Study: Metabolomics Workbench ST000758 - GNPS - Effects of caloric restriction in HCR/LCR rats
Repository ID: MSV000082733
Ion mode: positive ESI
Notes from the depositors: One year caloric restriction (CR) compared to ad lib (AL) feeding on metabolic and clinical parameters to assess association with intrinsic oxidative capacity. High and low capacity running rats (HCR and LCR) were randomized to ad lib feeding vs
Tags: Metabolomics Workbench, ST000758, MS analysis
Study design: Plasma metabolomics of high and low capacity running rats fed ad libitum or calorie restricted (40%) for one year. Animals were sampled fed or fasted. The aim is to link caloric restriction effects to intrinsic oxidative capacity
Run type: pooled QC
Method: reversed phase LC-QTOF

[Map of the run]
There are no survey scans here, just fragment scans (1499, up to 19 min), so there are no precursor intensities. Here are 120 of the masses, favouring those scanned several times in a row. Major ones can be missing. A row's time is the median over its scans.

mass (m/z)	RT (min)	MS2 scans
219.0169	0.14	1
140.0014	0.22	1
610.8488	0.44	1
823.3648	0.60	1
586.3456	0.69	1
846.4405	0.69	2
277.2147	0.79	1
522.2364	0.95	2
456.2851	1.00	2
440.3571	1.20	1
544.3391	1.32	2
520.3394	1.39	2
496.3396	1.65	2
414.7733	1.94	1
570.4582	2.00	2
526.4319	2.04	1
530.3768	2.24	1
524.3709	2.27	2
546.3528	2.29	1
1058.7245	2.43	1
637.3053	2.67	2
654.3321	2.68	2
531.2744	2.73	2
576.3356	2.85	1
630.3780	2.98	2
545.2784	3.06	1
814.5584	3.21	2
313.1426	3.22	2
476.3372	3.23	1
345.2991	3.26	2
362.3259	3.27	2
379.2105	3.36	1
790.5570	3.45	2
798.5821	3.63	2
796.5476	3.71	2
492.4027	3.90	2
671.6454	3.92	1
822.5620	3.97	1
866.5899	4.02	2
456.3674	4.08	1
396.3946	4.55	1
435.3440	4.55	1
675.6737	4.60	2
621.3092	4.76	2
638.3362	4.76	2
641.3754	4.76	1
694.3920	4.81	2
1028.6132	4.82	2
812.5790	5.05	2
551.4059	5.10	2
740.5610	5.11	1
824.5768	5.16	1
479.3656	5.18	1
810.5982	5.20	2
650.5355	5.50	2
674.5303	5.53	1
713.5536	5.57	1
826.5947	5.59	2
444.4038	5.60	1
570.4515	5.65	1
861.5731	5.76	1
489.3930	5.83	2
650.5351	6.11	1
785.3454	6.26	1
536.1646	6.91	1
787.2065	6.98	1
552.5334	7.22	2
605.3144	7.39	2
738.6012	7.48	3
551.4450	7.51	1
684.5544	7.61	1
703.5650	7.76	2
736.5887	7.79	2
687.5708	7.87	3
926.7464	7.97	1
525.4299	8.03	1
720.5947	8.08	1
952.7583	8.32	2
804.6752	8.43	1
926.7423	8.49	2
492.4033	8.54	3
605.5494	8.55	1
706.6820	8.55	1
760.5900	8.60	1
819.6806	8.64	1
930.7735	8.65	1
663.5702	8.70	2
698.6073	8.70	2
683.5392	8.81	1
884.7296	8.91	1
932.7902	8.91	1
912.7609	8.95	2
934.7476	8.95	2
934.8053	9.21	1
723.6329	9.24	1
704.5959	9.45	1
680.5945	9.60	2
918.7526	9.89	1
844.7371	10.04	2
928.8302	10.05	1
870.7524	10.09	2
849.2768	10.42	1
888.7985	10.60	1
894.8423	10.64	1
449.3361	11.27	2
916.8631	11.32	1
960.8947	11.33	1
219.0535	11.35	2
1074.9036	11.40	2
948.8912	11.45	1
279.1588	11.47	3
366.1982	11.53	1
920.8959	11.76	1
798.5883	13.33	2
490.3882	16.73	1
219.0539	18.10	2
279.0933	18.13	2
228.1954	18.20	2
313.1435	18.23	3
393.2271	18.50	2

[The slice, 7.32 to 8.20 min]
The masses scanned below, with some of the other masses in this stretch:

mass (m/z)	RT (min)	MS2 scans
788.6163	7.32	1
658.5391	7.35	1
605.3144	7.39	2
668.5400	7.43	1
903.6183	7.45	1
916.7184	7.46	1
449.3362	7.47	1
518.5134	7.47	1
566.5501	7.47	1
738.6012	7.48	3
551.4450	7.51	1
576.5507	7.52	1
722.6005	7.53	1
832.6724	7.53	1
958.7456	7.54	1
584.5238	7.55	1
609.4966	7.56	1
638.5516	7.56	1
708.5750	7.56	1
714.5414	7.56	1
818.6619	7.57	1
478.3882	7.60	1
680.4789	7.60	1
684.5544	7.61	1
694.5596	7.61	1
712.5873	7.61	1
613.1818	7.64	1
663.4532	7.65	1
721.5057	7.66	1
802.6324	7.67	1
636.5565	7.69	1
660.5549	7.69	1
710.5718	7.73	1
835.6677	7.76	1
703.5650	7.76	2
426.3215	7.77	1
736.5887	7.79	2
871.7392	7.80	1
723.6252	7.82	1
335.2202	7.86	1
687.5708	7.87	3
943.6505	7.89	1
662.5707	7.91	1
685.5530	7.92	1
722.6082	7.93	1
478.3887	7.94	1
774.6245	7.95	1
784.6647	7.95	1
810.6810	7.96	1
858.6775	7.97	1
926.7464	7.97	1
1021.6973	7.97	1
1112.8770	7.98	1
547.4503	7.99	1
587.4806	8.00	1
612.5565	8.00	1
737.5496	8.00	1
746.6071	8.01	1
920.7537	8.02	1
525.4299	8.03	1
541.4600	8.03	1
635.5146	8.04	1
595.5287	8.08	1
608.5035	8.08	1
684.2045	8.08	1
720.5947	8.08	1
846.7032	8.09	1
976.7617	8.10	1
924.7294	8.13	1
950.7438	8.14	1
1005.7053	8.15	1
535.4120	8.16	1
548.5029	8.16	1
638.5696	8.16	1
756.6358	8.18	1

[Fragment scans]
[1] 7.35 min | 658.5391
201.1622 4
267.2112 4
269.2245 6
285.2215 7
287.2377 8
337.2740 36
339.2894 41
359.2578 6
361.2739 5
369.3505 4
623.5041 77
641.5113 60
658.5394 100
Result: [M+NH4]+ of DG 38:6, C41H68O5 (rule-based lipid annotation).
Annotated peaks:
- 658.5394 = C41H72NO5+ precursor
- 641.5113 = C41H69O5+ loss of NH3
- 623.5041 = C41H67O4+ loss of H2O + NH3
- 369.3505 = C27H45+
- 361.2739 = C23H37O3+
- 359.2578 = C23H35O3+
- 339.2894 = C21H39O3+
- 337.2740 = C21H37O3+
- 287.2377 = C20H31O+
- 285.2215 = C20H29O+
- 267.2112 = C20H27+

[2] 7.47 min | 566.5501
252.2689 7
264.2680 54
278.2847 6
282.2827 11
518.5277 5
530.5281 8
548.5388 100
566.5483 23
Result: C36H71NO3, seen as [M+H]+: Cer 18:1;O2/18:0. Double-bond positions are not determined.
Annotated peaks:
- 566.5483 = C36H72NO3+ precursor
- 548.5388 = C36H70NO2+ loss of H2O
- 530.5281 = C36H68NO+ loss of 2 H2O
- 518.5277 = C35H68NO+ loss of CH4O2
- 264.2680 = C18H34N+
- 252.2689 = C17H34N+

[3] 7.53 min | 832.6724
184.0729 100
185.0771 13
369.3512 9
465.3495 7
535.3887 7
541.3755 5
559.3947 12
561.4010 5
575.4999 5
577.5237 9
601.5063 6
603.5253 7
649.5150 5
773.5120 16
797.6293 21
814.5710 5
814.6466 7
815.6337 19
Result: phosphatidylcholine; PC 39:0; C47H94NO8P; [M+H]+. Sum composition; the individual chains are not resolved.
Annotated peaks:
- 649.5150 = C36H74O7P+
- 577.5237 = C37H69O4+
- 369.3512 = C27H45+
- 184.0729 = C5H15NO4P+

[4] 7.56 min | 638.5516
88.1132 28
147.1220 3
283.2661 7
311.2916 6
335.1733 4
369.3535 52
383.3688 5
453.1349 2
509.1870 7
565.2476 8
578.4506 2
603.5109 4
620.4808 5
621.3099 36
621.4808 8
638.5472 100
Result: Composition C42H72NO3+; not identified further. Class: Steroids and steroid derivatives.
Annotated peaks:
- 638.5472 = C42H72NO3+ precursor
- 603.5109 = C42H67O2+ loss of H2O + NH3
- 383.3688 = C28H47+
- 369.3535 = C27H45+

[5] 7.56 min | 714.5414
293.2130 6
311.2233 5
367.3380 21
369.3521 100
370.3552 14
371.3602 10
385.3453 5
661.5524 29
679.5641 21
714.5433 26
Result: Best ion formula, uncertain: C47H72NO4+.
Annotated peaks:
- 714.5433 = C47H72NO4+ precursor
- 385.3453 = C27H45O+
- 369.3521 = C27H45+
- 367.3380 = C27H43+
- 311.2233 = C18H31O4+
- 293.2130 = C18H29O3+
Candidates for C47H68O4 [M+NH4]+, with the chance of each:
- CCCCOc1ccc(-c2ccc(OCCCC(=O)OC3CCC4(C)C(=CCC5C4CCC4(C)C(C(C)CCCC(C)C)CCC54)C3)cc2)cc1 (0.11)
- CC(C)CCCC(C)C1CCC2C3CC=C4CC(OC(=O)CCCCCCCCC(=O)Oc5ccc6ccccc6c5)CCC4(C)C3CCC12C (in silico) (0.03)
- other (0.86)

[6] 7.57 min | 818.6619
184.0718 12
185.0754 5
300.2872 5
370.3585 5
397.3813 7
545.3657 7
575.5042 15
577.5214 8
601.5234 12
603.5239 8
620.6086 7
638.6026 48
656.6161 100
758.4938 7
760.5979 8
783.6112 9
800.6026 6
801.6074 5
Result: Tentatively the lipid PC 38:0 (C46H92NO8P, [M+H]+).
Annotated peaks:
- 656.6161 = C40H82NO5+
- 577.5214 = C37H69O4+
- 397.3813 = C29H49+

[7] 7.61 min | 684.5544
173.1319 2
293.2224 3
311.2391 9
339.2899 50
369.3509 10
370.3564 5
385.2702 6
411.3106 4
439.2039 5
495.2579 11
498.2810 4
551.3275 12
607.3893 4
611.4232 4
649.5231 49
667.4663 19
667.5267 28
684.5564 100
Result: Ion C43H74NO5+, likely [M+NH4]+ of C43H70O5; structure open.
Annotated peaks:
- 684.5564 = C43H74NO5+ precursor
- 667.5267 = C43H71O5+ loss of NH3
- 649.5231 = C43H69O4+ loss of H2O + NH3
- 411.3106 = C24H43O5+
- 369.3509 = C27H45+
- 339.2899 = C21H39O3+
- 311.2391 = C22H31O+
- 173.1319 = C13H17+

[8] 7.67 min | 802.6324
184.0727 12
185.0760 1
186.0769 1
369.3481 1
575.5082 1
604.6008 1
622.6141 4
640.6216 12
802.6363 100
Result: Fragments are those of a phosphatidylcholine. Mass fits PC 37:1, C45H88NO8P, as [M+H]+.
Annotated peaks:
- 802.6363 = C45H89NO8P+ precursor
- 640.6216 = C40H82NO4+
- 622.6141 = C40H80NO3+
- 604.6008 = C40H78NO2+
- 184.0727 = C5H15NO4P+

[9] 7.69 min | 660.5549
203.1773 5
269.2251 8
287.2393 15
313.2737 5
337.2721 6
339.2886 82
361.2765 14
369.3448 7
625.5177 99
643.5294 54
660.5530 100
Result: Ion C41H74NO5+, likely [M+NH4]+ of C41H70O5; structure open. Class: Glycerolipids.
Annotated peaks:
- 660.5530 = C41H74NO5+ precursor
- 643.5294 = C41H71O5+ loss of NH3
- 625.5177 = C41H69O4+ loss of H2O + NH3
- 339.2886 = C21H39O3+
- 337.2721 = C21H37O3+
- 313.2737 = C19H37O3+
- 287.2393 = C20H31O+
- 269.2251 = C20H29+

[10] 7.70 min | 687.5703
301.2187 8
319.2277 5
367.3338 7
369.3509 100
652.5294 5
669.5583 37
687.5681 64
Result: Ion C47H75O3+, likely [M+H]+ of C47H74O3; structure open.
Annotated peaks:
- 687.5681 = C47H75O3+ precursor
- 669.5583 = C47H73O2+ loss of H2O
- 369.3509 = C27H45+
- 319.2277 = C20H31O3+
- 301.2187 = C20H29O2+

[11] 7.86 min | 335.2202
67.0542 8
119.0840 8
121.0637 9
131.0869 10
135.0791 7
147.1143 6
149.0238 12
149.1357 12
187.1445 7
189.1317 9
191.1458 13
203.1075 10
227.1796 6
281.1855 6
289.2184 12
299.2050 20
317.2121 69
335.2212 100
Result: Ion C20H31O4+, likely [M+H]+ of C20H30O4; structure open.
Annotated peaks:
- 335.2212 = C20H31O4+ precursor
- 317.2121 = C20H29O3+ loss of H2O
- 289.2184 = C19H29O2+ loss of CH2O2
- 227.1796 = C17H23+
- 203.1075 = C13H15O2+
- 149.0238 = C8H5O3+
- 67.0542 = C5H7+

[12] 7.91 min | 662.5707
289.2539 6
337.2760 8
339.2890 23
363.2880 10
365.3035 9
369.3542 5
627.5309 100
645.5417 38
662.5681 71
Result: DG 38:4, C41H72O5, [M+NH4]+; diacylglycerol by its class-specific fragments.
Annotated peaks:
- 662.5681 = C41H76NO5+ precursor
- 645.5417 = C41H73O5+ loss of NH3
- 369.3542 = C27H45+
- 365.3035 = C23H41O3+
- 363.2880 = C23H39O3+
- 339.2890 = C21H39O3+
- 337.2760 = C21H37O3+
- 289.2539 = C20H33O+

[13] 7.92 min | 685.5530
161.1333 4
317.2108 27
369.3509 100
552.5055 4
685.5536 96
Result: Best ion formula, uncertain: C47H73O3+.
Annotated peaks:
- 685.5536 = C47H73O3+ precursor
- 369.3509 = C27H45+
- 317.2108 = C20H29O3+
- 161.1333 = C12H17+
Candidates, with the chance of each:
- CCCCCC(O)C=CC1C(=O)C=CC1CC=CCCCC(=O)OC1CCC2(C)C(=CCC3C2CCC2(C)C(C(C)CCCC(C)C)CCC32)C1 as [M+H-H2O]+ (0.12)
- CCCCCC=CC=C1C(=O)C=CC1CC=CCCCC(=O)OC1CCC2(C)C(=CCC3C2CCC2(C)C(C(C)CCCC(C)C)CCC32)C1 as [M+H]+ (in silico) (0.05)
- CCCCCC(O)C=CC1C(O)CC(=O)C1CC=CCCCC(=O)OC1CCC2(C)C(=CCC3C2CCC2(C)C(C(C)CCCC(C)C)CCC32)C1 as [M+H-2H2O]+ (0.05)
- other (0.78)

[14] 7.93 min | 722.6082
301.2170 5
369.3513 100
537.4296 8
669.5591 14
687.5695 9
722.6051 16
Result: Lipid CE 20:4;O2 (C47H76O4, [M+NH4]+); chains and positions are not fixed.
Annotated peaks:
- 722.6051 = C47H80NO4+ precursor
- 687.5695 = C47H75O3+ loss of H2O + NH3
- 669.5591 = C47H73O2+ loss of 2 H2O + NH3
- 537.4296 = C36H57O3+
- 369.3513 = C27H45+
- 301.2170 = C20H29O2+

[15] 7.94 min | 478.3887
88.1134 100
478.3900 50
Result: Best ion formula, uncertain: C29H52NO4+. This scan alone may not settle the call.

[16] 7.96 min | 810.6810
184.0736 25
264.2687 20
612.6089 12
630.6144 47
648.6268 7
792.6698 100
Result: Tentatively the lipid HexCer 42:2;O2 (C48H91NO8, [M+H]+).
Annotated peaks:
- 792.6698 = C48H90NO7+ loss of H2O
- 648.6268 = C42H82NO3+
- 630.6144 = C46H78+•
- 612.6089 = C42H78NO+
- 264.2687 = C18H34N+

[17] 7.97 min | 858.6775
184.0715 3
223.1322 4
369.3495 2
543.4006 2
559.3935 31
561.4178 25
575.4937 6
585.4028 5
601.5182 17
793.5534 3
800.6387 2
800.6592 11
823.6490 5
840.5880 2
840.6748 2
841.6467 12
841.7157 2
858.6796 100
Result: Best ion formula, uncertain: C52H92NO8+.
Annotated peaks:
- 858.6796 = C52H92NO8+ precursor
- 840.6748 = C52H90NO7+ loss of H2O
- 823.6490 = C52H87O7+ loss of H2O + NH3
- 800.6387 = C49H86NO7+ loss of C3H6O
- 601.5182 = C39H69O4+
- 585.4028 = C35H55NO6+•
- 575.4937 = C36H65NO4+•
- 561.4178 = C34H57O6+
- 223.1322 = C13H19O3+

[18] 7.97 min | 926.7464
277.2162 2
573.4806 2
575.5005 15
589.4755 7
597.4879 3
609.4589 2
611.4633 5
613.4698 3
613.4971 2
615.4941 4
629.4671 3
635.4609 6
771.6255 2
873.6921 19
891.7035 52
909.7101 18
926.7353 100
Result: Best ion formula, uncertain: C57H100NO8+.
Annotated peaks:
- 926.7353 = C57H100NO8+ precursor
- 891.7035 = C57H95O7+ loss of H2O + NH3
- 873.6921 = C57H93O6+ loss of 2 H2O + NH3
- 613.4698 = C35H65O8+
- 597.4879 = C39H65O4+
- 575.5005 = C37H67O4+
- 277.2162 = C18H29O2+

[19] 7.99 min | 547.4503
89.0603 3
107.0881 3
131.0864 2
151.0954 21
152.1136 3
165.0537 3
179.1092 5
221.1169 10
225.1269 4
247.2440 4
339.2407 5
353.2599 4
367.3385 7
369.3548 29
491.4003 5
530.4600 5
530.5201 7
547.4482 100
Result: Small ions: 131.0864 C10H11+, 89.0603 C4H9O2+. No formula scored well. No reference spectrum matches.

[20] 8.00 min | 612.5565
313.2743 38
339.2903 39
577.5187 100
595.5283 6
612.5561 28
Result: Level 3: DG 16:0_18:1 | C37H70O5 | [M+NH4]+.
Annotated peaks:
- 612.5561 = C37H74NO5+ precursor
- 595.5283 = C37H71O5+ loss of NH3
- 577.5187 = C37H69O4+ loss of H2O + NH3
- 339.2903 = C21H39O3+
- 313.2743 = C19H37O3+

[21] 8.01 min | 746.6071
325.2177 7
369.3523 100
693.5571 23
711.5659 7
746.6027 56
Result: Tentative formulas, best first: C42H85NO7P+ 0.88. The first would be C42H84NO7P as [M+H]+. Assuming C42H85NO7P+: fragment formulas: 711.5659 C42H80O6P+, 693.5571 C42H78O5P+, 369.3523 C27H45+, 325.2177 C22H29O2+. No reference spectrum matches.

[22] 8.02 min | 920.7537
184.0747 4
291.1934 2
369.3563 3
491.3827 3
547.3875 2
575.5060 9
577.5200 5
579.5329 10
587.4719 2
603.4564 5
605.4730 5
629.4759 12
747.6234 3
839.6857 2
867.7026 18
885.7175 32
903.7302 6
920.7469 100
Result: Neutral losses: NH3 to 903.7302, H2O + NH3 to 885.7175. No formula scored well. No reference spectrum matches.

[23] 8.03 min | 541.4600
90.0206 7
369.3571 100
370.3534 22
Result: Best ion formula, uncertain: C36H61O3+. This scan alone may not settle the call. Some main peaks are unassigned, so the spectrum may be mixed.

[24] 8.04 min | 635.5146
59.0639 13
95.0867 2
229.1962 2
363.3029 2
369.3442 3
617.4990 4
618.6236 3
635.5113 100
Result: Best ion formula, uncertain: C41H67N2O3+. This ion alone may not settle the call.

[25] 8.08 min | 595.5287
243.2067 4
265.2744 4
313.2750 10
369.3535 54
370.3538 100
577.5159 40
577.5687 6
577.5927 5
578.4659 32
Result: Elutes with scan 20, and the two masses fit one molecule, C37H70O5, as [M+NH4]+ there and [M+H]+ here. So this ion is probably C37H71O5+.

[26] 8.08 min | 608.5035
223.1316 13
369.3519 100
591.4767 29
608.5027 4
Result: [M+NH4]+ of C40H62O3; a weak lead is Cc1ccc(OCCCCCC(=O)OC2CCC3(C)C(=CCC4C3CCC3(C)C(C(C)CCCC(C)C)CCC43)C2)cc1 or something close to it. Class: Steroids and steroid derivatives.
Annotated peaks:
- 608.5027 = C40H66NO3+ precursor
- 591.4767 = C40H63O3+ loss of NH3
- 369.3519 = C27H45+

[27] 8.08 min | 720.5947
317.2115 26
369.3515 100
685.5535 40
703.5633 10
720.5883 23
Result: Tentatively CCCCCC(O)C=CC1C(=O)C=CC1CC=CCCCC(=O)OC1CCC2(C)C(=CCC3C2CCC2(C)C(C(C)CCCC(C)C)CCC32)C1 (C47H74O4, [M+NH4]+). Class: Steroids and steroid derivatives.
Annotated peaks:
- 720.5883 = C47H78NO4+ precursor
- 703.5633 = C47H75O4+ loss of NH3
- 685.5535 = C47H73O3+ loss of H2O + NH3
- 369.3515 = C27H45+
- 317.2115 = C20H29O3+
Candidates for C47H74O4 [M+NH4]+, with the chance of each:
- CCCCCC(O)C=CC1C(=O)C=CC1CC=CCCCC(=O)OC1CCC2(C)C(=CCC3C2CCC2(C)C(C(C)CCCC(C)C)CCC32)C1 (0.60)
- other (0.40)

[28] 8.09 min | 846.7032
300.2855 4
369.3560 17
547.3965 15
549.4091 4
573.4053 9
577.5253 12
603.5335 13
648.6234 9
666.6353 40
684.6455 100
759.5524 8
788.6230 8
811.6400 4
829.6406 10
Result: Composition C48H96NO10+; not identified further. Class: Sphingolipids. This scan alone may not settle the call.
Annotated peaks:
- 788.6230 = C44H86NO10+ loss of C4H10
- 684.6455 = C46H84O3+•
- 666.6353 = C46H82O2+•

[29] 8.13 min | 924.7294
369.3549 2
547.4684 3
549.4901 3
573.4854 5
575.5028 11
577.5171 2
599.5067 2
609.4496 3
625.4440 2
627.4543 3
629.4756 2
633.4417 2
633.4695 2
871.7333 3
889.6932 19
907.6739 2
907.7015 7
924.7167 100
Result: Best ion formula, uncertain: C57H98NO8+.
Annotated peaks:
- 907.7015 = C57H95O8+ loss of NH3
- 889.6932 = C57H93O7+ loss of H2O + NH3
- 633.4695 = C38H65O7+
- 629.4756 = C39H65O6+
- 627.4543 = C38H61NO6+•
- 625.4440 = C39H61O6+
- 609.4496 = C39H61O5+
- 577.5171 = C37H69O4+
- 575.5028 = C37H67O4+
- 573.4854 = C37H65O4+
- 549.4901 = C35H65O4+

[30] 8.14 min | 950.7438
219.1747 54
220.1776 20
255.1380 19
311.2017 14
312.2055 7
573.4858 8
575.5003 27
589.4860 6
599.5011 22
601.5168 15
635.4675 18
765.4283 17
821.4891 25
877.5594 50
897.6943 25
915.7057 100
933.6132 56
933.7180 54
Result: Neutral losses: NH3 to 933.7180, H2O + NH3 to 915.7057. No formula scored well. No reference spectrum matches.

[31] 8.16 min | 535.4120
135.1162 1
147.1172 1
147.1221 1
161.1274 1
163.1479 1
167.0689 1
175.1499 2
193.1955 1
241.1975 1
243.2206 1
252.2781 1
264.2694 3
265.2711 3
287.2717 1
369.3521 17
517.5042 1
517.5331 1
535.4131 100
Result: Best ion formula, uncertain: C36H55O3+. Class: Steroids and steroid derivatives.
Annotated peaks:
- 535.4131 = C36H55O3+ precursor
- 369.3521 = C27H45+
- 193.1955 = C14H25+
- 163.1479 = C12H19+
- 147.1172 = C11H15+
- 135.1162 = C10H15+
Candidates for C36H54O3 [M+H]+, with the chance of each:
- CCOc1ccc(C(=O)OC2CCC3(C)C(=CCC4C3CCC3(C)C(C(C)CCCC(C)C)CCC43)C2)cc1 (0.23)
- CC(C)CCCC(C)C1CCC2C3CC=C4CC(OC(=O)C(C)Oc5ccccc5)CCC4(C)C3CCC12C (0.10)
- CCCCCCCCC1CCC2C3CC=C4CC(OC(=O)C(C)Oc5ccccc5)CCC4(C)C3CCC12C (0.10)
- CCc1cccc(OC(=O)OC2CCC3(C)C(=CCC4C3CCC3(C)C(C(C)CCCC(C)C)CCC43)C2)c1 (0.08)
- CCCCCCCCC1CCC2C3CC=C4CC(OC(=O)Oc5cccc(CC)c5)CCC4(C)C3CCC12C (0.05)
- other (0.44)

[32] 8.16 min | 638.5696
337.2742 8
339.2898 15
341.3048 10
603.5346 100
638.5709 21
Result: Ion C39H76NO5+, likely [M+NH4]+ of C39H72O5; structure open. Class: Glycerolipids.
Annotated peaks:
- 638.5709 = C39H76NO5+ precursor
- 603.5346 = C39H71O4+ loss of H2O + NH3
- 341.3048 = C21H41O3+
- 339.2898 = C21H39O3+
- 337.2742 = C21H37O3+

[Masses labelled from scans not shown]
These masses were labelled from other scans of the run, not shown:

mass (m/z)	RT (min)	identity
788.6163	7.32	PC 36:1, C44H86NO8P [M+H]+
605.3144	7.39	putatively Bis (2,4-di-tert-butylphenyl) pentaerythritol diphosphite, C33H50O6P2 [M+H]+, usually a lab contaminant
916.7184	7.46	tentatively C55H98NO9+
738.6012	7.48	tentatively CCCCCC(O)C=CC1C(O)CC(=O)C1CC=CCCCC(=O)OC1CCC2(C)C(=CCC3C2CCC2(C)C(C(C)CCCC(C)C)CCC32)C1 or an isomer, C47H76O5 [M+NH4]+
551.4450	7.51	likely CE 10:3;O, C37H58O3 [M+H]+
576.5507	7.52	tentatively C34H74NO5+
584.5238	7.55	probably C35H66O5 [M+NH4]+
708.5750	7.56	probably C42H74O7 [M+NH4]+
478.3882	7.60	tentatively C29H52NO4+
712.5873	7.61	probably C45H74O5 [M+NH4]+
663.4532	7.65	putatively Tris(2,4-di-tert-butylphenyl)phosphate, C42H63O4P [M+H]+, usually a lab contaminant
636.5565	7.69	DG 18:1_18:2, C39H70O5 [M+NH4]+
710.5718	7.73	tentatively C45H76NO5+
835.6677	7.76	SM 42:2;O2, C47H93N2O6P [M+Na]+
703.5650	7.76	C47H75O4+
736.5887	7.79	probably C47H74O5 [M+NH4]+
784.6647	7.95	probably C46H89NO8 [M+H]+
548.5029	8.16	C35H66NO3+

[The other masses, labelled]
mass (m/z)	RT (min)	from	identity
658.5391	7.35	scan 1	DG 38:6, C41H68O5 [M+NH4]+
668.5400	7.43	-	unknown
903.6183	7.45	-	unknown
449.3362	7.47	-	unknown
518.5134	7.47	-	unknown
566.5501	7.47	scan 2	putatively Cer 18:1;O2/18:0, C36H71NO3 [M+H]+
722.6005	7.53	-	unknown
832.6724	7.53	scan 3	PC 39:0, C47H94NO8P [M+H]+
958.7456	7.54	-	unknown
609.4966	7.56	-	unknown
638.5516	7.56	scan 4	C42H72NO3+
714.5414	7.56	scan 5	tentatively C47H72NO4+
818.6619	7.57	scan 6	tentatively PC 38:0, C46H92NO8P [M+H]+
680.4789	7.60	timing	probably [M+NH4]+ of the molecule that gives 663.4532 (putatively Tris(2,4-di-tert-butylphenyl)phosphate), usually a lab contaminant
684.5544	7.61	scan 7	probably C43H70O5 [M+NH4]+
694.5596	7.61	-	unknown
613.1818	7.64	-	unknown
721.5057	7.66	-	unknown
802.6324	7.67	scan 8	PC 37:1, C45H88NO8P [M+H]+
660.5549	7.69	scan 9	probably C41H70O5 [M+NH4]+
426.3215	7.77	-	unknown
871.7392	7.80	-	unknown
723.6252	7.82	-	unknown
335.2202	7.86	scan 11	probably C20H30O4 [M+H]+
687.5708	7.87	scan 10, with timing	probably [M+H-H2O]+ of the molecule that gives 722.6082 (CE 20:4;O2)
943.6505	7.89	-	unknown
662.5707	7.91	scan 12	DG 38:4, C41H72O5 [M+NH4]+
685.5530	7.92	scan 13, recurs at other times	tentatively C47H73O3+ (perhaps background, or a peak's tail)
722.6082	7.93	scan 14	CE 20:4;O2, C47H76O4 [M+NH4]+
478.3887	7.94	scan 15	tentatively C29H52NO4+
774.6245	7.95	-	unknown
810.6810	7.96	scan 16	tentatively HexCer 42:2;O2, C48H91NO8 [M+H]+
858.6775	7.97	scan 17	tentatively C52H92NO8+
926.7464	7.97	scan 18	tentatively C57H100NO8+
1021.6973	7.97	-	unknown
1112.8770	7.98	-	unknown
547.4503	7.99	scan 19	unknown
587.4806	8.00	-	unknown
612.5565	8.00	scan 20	DG 16:0_18:1, C37H70O5 [M+NH4]+
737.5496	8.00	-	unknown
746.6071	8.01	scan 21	unknown
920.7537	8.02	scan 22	unknown
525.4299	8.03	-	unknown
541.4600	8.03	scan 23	tentatively C36H61O3+ (the spectrum may be mixed)
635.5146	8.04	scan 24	tentatively C41H67N2O3+
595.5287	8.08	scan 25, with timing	probably [M+H]+ of the molecule that gives 612.5565 (DG 16:0_18:1)
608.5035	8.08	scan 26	tentatively Cc1ccc(OCCCCCC(=O)OC2CCC3(C)C(=CCC4C3CCC3(C)C(C(C)CCCC(C)C)CCC43)C2)cc1 or an isomer, C40H62O3 [M+NH4]+
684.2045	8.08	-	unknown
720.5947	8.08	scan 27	tentatively CCCCCC(O)C=CC1C(=O)C=CC1CC=CCCCC(=O)OC1CCC2(C)C(=CCC3C2CCC2(C)C(C(C)CCCC(C)C)CCC32)C1, C47H74O4 [M+NH4]+
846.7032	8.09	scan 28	probably C48H96NO10+
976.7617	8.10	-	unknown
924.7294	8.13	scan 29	tentatively C57H98NO8+
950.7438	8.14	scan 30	unknown
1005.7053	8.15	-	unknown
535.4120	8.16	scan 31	tentatively C36H55O3+
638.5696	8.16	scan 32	probably C39H72O5 [M+NH4]+
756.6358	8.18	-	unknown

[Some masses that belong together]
- At 7.65 min, 2 masses probably come from one molecule, putatively Tris(2,4-di-tert-butylphenyl)phosphate (C42H63O4P), usually a lab contaminant: 663.4532 [M+H]+ and 680.4789 [M+NH4]+.
- At 7.93 min, 2 masses probably come from one molecule, CE 20:4;O2 (C47H76O4): 722.6082 [M+NH4]+ and 687.5708 [M+H-H2O]+.
- At 8.00 min, 2 masses probably come from one molecule, DG 16:0_18:1 (C37H70O5): 612.5565 [M+NH4]+ and 595.5287 [M+H]+.